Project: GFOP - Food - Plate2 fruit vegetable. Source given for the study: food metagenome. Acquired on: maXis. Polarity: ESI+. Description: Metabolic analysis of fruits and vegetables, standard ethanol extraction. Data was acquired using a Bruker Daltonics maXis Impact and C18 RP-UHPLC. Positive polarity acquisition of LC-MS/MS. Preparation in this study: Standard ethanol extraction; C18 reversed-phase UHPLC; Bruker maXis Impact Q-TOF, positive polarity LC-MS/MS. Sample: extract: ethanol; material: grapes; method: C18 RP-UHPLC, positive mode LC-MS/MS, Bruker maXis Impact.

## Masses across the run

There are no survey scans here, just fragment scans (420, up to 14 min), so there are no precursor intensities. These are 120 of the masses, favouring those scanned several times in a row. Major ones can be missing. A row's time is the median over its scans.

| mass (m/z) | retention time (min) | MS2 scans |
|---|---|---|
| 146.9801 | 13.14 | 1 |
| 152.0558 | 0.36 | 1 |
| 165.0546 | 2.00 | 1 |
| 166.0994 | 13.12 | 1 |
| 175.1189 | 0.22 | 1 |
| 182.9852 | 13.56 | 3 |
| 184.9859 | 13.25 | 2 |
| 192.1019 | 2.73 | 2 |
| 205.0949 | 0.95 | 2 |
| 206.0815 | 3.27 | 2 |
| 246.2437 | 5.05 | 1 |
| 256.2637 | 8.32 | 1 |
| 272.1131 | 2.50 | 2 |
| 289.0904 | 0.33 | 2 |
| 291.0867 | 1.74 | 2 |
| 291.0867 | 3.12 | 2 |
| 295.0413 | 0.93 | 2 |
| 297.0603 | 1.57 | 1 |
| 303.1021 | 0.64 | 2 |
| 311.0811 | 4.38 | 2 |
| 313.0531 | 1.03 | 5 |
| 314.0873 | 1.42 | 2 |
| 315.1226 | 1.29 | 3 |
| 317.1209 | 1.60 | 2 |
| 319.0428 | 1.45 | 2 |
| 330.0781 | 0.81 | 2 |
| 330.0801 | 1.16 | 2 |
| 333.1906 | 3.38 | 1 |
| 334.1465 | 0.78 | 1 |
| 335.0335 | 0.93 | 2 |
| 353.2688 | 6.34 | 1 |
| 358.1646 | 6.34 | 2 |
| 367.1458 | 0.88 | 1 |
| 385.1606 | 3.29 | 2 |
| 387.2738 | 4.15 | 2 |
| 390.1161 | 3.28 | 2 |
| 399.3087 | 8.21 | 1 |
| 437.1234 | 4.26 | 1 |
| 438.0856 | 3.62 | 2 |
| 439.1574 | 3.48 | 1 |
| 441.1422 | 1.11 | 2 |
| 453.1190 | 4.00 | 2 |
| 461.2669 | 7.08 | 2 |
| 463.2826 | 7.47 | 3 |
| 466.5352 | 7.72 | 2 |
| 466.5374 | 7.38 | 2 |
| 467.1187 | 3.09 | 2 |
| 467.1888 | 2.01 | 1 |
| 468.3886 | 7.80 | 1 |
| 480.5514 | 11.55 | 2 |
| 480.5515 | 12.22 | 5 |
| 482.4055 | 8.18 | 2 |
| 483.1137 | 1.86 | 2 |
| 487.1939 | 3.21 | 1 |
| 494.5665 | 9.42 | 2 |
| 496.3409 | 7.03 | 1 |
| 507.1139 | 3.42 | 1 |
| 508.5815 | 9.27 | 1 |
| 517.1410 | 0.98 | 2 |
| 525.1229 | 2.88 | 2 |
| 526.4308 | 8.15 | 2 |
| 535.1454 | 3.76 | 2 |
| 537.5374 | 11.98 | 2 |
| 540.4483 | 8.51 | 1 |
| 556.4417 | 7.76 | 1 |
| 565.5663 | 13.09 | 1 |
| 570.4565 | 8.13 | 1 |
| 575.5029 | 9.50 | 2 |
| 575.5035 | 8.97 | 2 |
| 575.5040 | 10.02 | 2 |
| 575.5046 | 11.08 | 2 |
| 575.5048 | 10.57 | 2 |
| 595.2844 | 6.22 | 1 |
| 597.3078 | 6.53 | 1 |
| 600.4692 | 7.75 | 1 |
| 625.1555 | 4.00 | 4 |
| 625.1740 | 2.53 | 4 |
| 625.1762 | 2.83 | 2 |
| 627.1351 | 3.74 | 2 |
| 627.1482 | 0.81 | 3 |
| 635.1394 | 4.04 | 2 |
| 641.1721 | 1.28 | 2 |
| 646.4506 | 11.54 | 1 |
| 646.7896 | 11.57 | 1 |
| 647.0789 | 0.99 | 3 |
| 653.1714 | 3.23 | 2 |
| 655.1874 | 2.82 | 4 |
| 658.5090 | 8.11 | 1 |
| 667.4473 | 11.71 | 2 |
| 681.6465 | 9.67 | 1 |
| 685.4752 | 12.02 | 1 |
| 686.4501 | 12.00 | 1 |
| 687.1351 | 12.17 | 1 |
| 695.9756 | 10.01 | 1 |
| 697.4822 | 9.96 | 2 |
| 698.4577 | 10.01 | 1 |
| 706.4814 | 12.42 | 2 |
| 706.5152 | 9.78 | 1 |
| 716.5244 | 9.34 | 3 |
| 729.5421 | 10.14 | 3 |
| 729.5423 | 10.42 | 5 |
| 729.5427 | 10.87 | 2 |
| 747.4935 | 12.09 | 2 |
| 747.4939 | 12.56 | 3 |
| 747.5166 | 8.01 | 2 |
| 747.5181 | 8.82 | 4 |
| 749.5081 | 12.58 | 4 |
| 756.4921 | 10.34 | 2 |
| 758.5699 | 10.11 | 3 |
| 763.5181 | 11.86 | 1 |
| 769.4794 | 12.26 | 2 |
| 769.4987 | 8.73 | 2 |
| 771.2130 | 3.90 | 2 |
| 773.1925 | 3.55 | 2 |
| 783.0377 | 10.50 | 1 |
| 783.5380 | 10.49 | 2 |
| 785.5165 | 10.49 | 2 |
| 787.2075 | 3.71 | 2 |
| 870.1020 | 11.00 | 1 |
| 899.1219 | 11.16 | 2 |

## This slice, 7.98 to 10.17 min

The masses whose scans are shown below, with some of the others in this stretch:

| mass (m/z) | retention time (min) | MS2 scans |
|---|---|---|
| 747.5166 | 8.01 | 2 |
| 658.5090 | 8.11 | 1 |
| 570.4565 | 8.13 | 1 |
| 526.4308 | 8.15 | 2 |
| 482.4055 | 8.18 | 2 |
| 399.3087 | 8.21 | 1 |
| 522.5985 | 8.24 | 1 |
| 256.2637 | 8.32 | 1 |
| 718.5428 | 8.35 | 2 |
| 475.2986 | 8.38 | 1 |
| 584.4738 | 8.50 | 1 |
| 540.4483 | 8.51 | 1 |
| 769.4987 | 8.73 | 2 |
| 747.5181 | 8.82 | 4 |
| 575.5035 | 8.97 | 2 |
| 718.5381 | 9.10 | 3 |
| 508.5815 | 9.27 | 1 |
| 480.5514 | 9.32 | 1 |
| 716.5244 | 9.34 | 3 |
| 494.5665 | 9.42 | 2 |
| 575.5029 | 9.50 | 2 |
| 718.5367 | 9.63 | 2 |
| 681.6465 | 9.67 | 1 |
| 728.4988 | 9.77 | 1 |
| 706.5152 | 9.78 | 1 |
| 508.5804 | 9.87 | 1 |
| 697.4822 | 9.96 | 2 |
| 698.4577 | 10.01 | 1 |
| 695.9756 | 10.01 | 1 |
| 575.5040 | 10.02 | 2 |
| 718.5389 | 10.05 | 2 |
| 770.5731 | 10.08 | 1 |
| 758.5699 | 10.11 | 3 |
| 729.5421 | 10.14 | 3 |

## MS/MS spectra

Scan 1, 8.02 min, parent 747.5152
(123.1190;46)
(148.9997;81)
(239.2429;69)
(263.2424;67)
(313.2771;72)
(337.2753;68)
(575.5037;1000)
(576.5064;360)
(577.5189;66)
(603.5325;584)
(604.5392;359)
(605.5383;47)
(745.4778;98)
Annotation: C40H76O10P+; most likely C40H75O10P as [M+H]+. No structure assigned. This scan alone may not settle the call. (p = 0.91).
Annotated peaks:
604.5392: C39H72O4+•
603.5325: C39H71O4+
577.5189: C37H69O4+
575.5037: C37H67O4+
337.2753: C21H37O3+
148.9997: C4H6O4P+

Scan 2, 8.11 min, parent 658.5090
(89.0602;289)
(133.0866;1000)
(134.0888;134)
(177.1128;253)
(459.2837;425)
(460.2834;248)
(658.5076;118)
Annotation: C33H72NO11+; most likely C33H68O11 as [M+NH4]+. No structure assigned. (p = 0.92). Likely class: Organooxygen compounds.
Annotated peaks:
658.5076: C33H72NO11+ (precursor)
177.1128: C8H17O4+
133.0866: C6H13O3+
89.0602: C4H9O2+
Candidates for C33H68O11 [M+NH4]+, with the chance of each:
13% CCCCCCCCCCCC(C)OCCOCCOCCOCCOCCOCCOCCOCCOCCOCCO
11% C13-Alcohol-10-ethoxylate, CCCCCCCCCCCCCOCCOCCOCCOCCOCCOCCOCCOCCOCCOCCO
76% none of these

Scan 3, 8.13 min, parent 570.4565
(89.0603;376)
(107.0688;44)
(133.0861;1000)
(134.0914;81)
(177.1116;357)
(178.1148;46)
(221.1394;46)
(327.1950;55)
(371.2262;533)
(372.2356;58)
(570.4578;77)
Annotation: C29H64NO9+; most likely C29H60O9 as [M+NH4]+. No structure assigned. (p = 0.94).
Annotated peaks:
570.4578: C29H64NO9+ (precursor)
371.2262: C16H35O9+
221.1394: C10H21O5+
177.1116: C8H17O4+
133.0861: C6H13O3+
89.0603: C4H9O2+
Candidates for C29H60O9 [M+NH4]+, with the chance of each:
26% CCCCCCCCCCCC(C)OCCOCCOCCOCCOCCOCCOCCOCCO
14% CCCCCCCCCCCCCOCCOCCOCCOCCOCCOCCOCCOCCO
4% CCCCCCCCCCC(CC)OCCOCCOCCOCCOCCOCCOCCOCCO (in silico)
3% CCCCCCC(CCCCCC)OCCOCCOCCOCCOCCOCCOCCOCCO (in silico)
53% none of these

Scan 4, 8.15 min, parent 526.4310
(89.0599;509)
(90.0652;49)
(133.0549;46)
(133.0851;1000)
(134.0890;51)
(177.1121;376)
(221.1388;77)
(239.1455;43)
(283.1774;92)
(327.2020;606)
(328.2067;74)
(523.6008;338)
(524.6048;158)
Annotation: C27H60NO8+; most likely C27H56O8 as [M+NH4]+. No structure assigned. (p = 0.96).
Annotated peaks:
327.2020: C14H31O8+
Candidates for C27H56O8 [M+NH4]+, with the chance of each:
19% CCCCCCCCCCCCCOCCOCCOCCOCCOCCOCCOCCO
10% CCCCCCCCCCCC(C)OCCOCCOCCOCCOCCOCCOCCO (in silico)
71% none of these

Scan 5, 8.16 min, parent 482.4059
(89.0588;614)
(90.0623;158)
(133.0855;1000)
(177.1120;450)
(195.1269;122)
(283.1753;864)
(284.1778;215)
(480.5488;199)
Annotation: C25H56NO7+; most likely C25H52O7 as [M+NH4]+. No structure assigned. (p = 0.86).
Annotated peaks:
283.1753: C12H27O7+
Candidates for C25H52O7 [M+NH4]+, with the chance of each:
24% CCCCCCCCCCCCCOCCOCCOCCOCCOCCOCCO
8% CCCCCCCCCCCC(C)OCCOCCOCCOCCOCCOCCO (in silico)
68% none of these

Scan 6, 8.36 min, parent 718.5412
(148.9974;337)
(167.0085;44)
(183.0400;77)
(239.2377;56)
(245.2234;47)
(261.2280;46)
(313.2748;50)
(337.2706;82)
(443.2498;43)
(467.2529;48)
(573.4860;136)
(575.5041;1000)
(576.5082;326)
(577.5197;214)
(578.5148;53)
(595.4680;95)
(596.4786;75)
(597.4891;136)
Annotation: 1-palmitoyl-2-linoleoyl-glycero-3-phosphoethanol, CCCCCC=CCC=CCCCCCCCC(=O)OC(COC(=O)CCCCCCCCCCCCCCC)COP(=O)(O)OCC or a close isomer (C39H73O8P, [M+NH4]+). (p = 0.91).
Annotated peaks:
596.4786: C35H67NO4P+
595.4680: C32H68O7P+
577.5197: C37H69O4+
575.5041: C37H67O4+
573.4860: C37H65O4+
313.2748: C19H37O3+
239.2377: C16H31O+
Candidates for C39H73O8P [M+NH4]+, with the chance of each:
34% 1-palmitoyl-2-linoleoyl-glycero-3-phosphoethanol, CCCCCC=CCC=CCCCCCCCC(=O)OC(COC(=O)CCCCCCCCCCCCCCC)COP(=O)(O)OCC
8% CCCCCC=CCC=CCCCCCCCC(=O)OCC(COP(=O)(O)OCC)OC(=O)CCCCCCCCCCCCCCC
58% none of these

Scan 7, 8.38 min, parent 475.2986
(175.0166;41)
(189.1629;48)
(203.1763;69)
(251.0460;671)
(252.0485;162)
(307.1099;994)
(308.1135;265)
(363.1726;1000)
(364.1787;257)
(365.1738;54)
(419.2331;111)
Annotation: C28H44O4P+; most likely C28H43O4P as [M+H]+. No structure assigned. (p = 0.90). Likely class: Organic phosphoric acids and derivatives.
Annotated peaks:
419.2331: C24H36O4P+ (loss of C4H8)
363.1726: C20H28O4P+
307.1099: C16H20O4P+
251.0460: C12H12O4P+
189.1629: C14H21+

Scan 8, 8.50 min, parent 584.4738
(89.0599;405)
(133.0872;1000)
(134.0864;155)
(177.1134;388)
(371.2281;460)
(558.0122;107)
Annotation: The ion is C30H66NO9+.

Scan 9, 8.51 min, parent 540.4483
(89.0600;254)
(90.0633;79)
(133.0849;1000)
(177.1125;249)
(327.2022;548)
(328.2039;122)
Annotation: Tentatively CCCCCCCCCCCCCCOCCOCCOCCOCCOCCOCCOCCO or a related isomer (C28H58O8, [M+NH4]+). (p = 0.59). Likely class: Organooxygen compounds.
Annotated peaks:
327.2022: C14H31O8+

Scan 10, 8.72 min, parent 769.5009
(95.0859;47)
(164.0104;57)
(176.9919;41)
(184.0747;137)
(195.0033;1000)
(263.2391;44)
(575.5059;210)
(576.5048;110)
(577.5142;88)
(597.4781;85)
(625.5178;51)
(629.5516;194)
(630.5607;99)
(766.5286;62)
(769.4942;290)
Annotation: Ion formula probably C40H75NaO10P+.
Annotated peaks:
769.4942: C40H75NaO10P+ (precursor)
629.5516: C39H74NaO4+
575.5059: C37H67O4+
195.0033: C3H9NaO6P+
176.9919: C3H7NaO5P+
95.0859: C7H11+

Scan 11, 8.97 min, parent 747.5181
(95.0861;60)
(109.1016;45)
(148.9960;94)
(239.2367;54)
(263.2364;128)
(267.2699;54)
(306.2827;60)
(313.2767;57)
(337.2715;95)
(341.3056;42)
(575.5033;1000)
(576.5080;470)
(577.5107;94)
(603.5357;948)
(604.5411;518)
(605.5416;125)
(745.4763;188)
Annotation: C40H76O10P+; most likely C40H75O10P as [M+H]+. No structure assigned. (p = 0.95). Likely class: Glycerophospholipids.
Annotated peaks:
604.5411: C39H72O4+•
603.5357: C39H71O4+
575.5033: C37H67O4+
341.3056: C21H41O3+
337.2715: C21H37O3+
267.2699: C18H35O+
263.2364: C18H31O+
239.2367: C16H31O+
109.1016: C8H13+
95.0861: C7H11+

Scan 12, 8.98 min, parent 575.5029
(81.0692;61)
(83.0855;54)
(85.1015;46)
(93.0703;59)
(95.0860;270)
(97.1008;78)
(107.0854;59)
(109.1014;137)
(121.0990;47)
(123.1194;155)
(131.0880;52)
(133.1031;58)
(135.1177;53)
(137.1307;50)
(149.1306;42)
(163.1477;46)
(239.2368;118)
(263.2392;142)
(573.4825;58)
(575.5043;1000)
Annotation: C37H67O4+; most likely C37H68O5 as [M+H-H2O]+. No structure assigned. (p = 0.90). Likely class: Glycerolipids.
Annotated peaks:
575.5043: C37H67O4+ (precursor)
239.2368: C16H31O+
163.1477: C12H19+
135.1177: C10H15+
109.1014: C8H13+
107.0854: C8H11+
97.1008: C7H13+
95.0860: C7H11+
93.0703: C7H9+
85.1015: C6H13+
83.0855: C6H11+
81.0692: C6H9+

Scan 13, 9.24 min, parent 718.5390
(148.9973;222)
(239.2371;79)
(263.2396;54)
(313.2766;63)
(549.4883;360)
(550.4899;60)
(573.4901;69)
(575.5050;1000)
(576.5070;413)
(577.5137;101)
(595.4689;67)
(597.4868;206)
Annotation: Ion formula probably C39H77NO8P+. This scan alone may not settle the call. (p = 0.81).
Annotated peaks:
597.4868: C32H70O7P+
595.4689: C32H68O7P+
575.5050: C37H67O4+
573.4901: C37H65O4+
549.4883: C35H65O4+
239.2371: C16H31O+

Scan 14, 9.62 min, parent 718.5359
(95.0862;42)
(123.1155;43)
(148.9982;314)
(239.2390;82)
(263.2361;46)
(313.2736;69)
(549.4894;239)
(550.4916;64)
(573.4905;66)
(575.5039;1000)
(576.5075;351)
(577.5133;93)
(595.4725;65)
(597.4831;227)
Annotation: The ion is C39H77NO8P+. (p = 0.93). Likely class: Glycerophospholipids.
Annotated peaks:
597.4831: C32H70O7P+
575.5039: C37H67O4+
573.4905: C37H65O4+
549.4894: C35H65O4+
313.2736: C19H37O3+
263.2361: C18H31O+
95.0862: C7H11+

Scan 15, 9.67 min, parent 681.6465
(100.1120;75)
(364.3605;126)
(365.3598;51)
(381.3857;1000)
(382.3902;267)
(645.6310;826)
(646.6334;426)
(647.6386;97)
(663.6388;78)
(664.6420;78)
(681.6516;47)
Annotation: Tentatively CCCCCCC(O)CCCCCCCCCCC(=O)NCCCCCCNC(=O)CCCCCCCCCCC(O)CCCCCC or a related isomer (C42H84N2O4, [M+H]+). (p = 0.51). Likely class: Fatty Acyls.
Annotated peaks:
681.6516: C42H85N2O4+ (precursor)
663.6388: C42H83N2O3+ (loss of H2O)
645.6310: C42H81N2O2+ (loss of 2 H2O)
381.3857: C24H49N2O+
100.1120: C6H14N+

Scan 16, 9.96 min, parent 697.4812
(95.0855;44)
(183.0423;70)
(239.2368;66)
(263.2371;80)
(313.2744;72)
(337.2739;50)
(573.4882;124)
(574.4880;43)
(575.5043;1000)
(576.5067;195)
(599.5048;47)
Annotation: Tentative formulas, best first: C39H70O8P+, score 0.54; C37H71NaO8P+, score 0.24. Top candidate: [M+H]+ of C39H69O8P. Under C39H70O8P+: assigned ions: 599.5048 C39H67O4+, 575.5043 C37H67O4+, 573.4882 C37H65O4+, 337.2739 C21H37O3+, 313.2744 C19H37O3+, 263.2371 C18H31O+, 239.2368 C16H31O+, 183.0423 C5H12O5P+, 95.0855 C7H11+.

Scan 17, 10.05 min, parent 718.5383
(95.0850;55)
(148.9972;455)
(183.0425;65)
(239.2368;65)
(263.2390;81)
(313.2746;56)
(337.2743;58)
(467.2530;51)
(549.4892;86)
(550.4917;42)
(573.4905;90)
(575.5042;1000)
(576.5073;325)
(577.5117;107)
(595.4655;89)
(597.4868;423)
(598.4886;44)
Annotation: 1-palmitoyl-2-linoleoyl-glycero-3-phosphoethanol, CCCCCC=CCC=CCCCCCCCC(=O)OC(COC(=O)CCCCCCCCCCCCCCC)COP(=O)(O)OCC or a close isomer (C39H73O8P, [M+NH4]+). (p = 0.92). Likely class: Glycerophospholipids.
Annotated peaks:
597.4868: C32H70O7P+
595.4655: C32H68O7P+
575.5042: C37H67O4+
573.4905: C37H65O4+
549.4892: C35H65O4+
337.2743: C21H37O3+
313.2746: C19H37O3+
239.2368: C16H31O+
183.0425: C5H12O5P+
95.0850: C7H11+
Candidates for C39H73O8P [M+NH4]+, with the chance of each:
47% 1-palmitoyl-2-linoleoyl-glycero-3-phosphoethanol, CCCCCC=CCC=CCCCCCCCC(=O)OC(COC(=O)CCCCCCCCCCCCCCC)COP(=O)(O)OCC
8% CCCCCC=CCC=CCCCCCCCC(=O)OCC(COP(=O)(O)OCC)OC(=O)CCCCCCCCCCCCCCC
45% none of these

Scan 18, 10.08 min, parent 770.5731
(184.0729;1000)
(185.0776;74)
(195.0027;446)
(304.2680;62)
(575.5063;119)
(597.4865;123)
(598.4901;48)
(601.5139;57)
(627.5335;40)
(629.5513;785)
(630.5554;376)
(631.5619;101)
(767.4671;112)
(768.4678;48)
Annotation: The ion is C43H81NO8P+. (p = 1.00). Likely class: Glycerophospholipids.
Annotated peaks:
629.5513: C41H73O4+
627.5335: C41H71O4+
597.4865: C32H70O7P+
184.0729: C5H15NO4P+

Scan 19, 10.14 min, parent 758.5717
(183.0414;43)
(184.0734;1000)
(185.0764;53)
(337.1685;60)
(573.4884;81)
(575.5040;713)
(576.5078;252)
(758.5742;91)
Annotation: [M+H]+ of PC 34:2, C42H80NO8P (rule-based lipid annotation).
Annotated peaks:
758.5742: C42H81NO8P+ (precursor)
575.5040: C37H67O4+
573.4884: C37H65O4+
184.0734: C5H15NO4P+
183.0414: C5H12O5P+

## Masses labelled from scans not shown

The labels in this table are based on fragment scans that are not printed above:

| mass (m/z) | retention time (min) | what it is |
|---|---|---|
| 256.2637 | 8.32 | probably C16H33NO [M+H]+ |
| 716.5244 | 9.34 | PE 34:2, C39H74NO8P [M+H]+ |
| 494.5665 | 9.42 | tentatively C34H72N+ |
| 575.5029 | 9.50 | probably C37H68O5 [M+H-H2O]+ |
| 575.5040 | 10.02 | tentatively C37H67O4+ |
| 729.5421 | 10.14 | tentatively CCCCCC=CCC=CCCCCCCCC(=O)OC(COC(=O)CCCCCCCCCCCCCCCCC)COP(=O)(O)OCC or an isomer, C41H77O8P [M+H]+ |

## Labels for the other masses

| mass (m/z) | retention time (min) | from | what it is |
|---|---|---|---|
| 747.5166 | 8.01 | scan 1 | probably C40H75O10P [M+H]+ |
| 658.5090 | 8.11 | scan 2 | probably C33H68O11 [M+NH4]+ |
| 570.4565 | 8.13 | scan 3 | probably C29H60O9 [M+NH4]+ |
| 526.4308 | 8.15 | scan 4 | probably C27H56O8 [M+NH4]+ |
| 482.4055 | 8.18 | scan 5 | probably C25H52O7 [M+NH4]+ |
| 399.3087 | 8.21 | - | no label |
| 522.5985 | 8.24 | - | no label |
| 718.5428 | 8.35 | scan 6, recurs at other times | 1-palmitoyl-2-linoleoyl-glycero-3-phosphoethanol or an isomer, C39H73O8P [M+NH4]+ (perhaps background, or a peak's tail) |
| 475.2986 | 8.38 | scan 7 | probably C28H43O4P [M+H]+ |
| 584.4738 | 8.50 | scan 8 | probably C30H66NO9+ |
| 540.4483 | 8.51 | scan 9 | tentatively CCCCCCCCCCCCCCOCCOCCOCCOCCOCCOCCOCCO or an isomer, C28H58O8 [M+NH4]+, usually a lab contaminant |
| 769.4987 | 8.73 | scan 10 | tentatively C40H75NaO10P+ |
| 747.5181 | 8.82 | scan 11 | probably C40H75O10P [M+H]+ |
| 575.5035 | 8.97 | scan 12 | probably C37H68O5 [M+H-H2O]+ |
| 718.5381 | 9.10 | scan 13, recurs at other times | tentatively C39H77NO8P+ (perhaps background, or a peak's tail) |
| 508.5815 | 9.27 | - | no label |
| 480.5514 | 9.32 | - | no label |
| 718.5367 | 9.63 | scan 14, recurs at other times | C39H77NO8P+ (perhaps background, or a peak's tail) |
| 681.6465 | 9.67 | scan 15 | tentatively CCCCCCC(O)CCCCCCCCCCC(=O)NCCCCCCNC(=O)CCCCCCCCCCC(O)CCCCCC or an isomer, C42H84N2O4 [M+H]+, usually a lab contaminant |
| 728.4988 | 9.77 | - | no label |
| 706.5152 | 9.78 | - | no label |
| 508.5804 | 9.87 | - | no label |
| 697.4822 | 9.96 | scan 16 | no label |
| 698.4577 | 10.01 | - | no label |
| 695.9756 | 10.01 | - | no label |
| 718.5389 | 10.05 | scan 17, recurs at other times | 1-palmitoyl-2-linoleoyl-glycero-3-phosphoethanol or an isomer, C39H73O8P [M+NH4]+ (perhaps background, or a peak's tail) |
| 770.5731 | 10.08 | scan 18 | C43H81NO8P+ |
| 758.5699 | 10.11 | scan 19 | PC 34:2, C42H80NO8P [M+H]+ |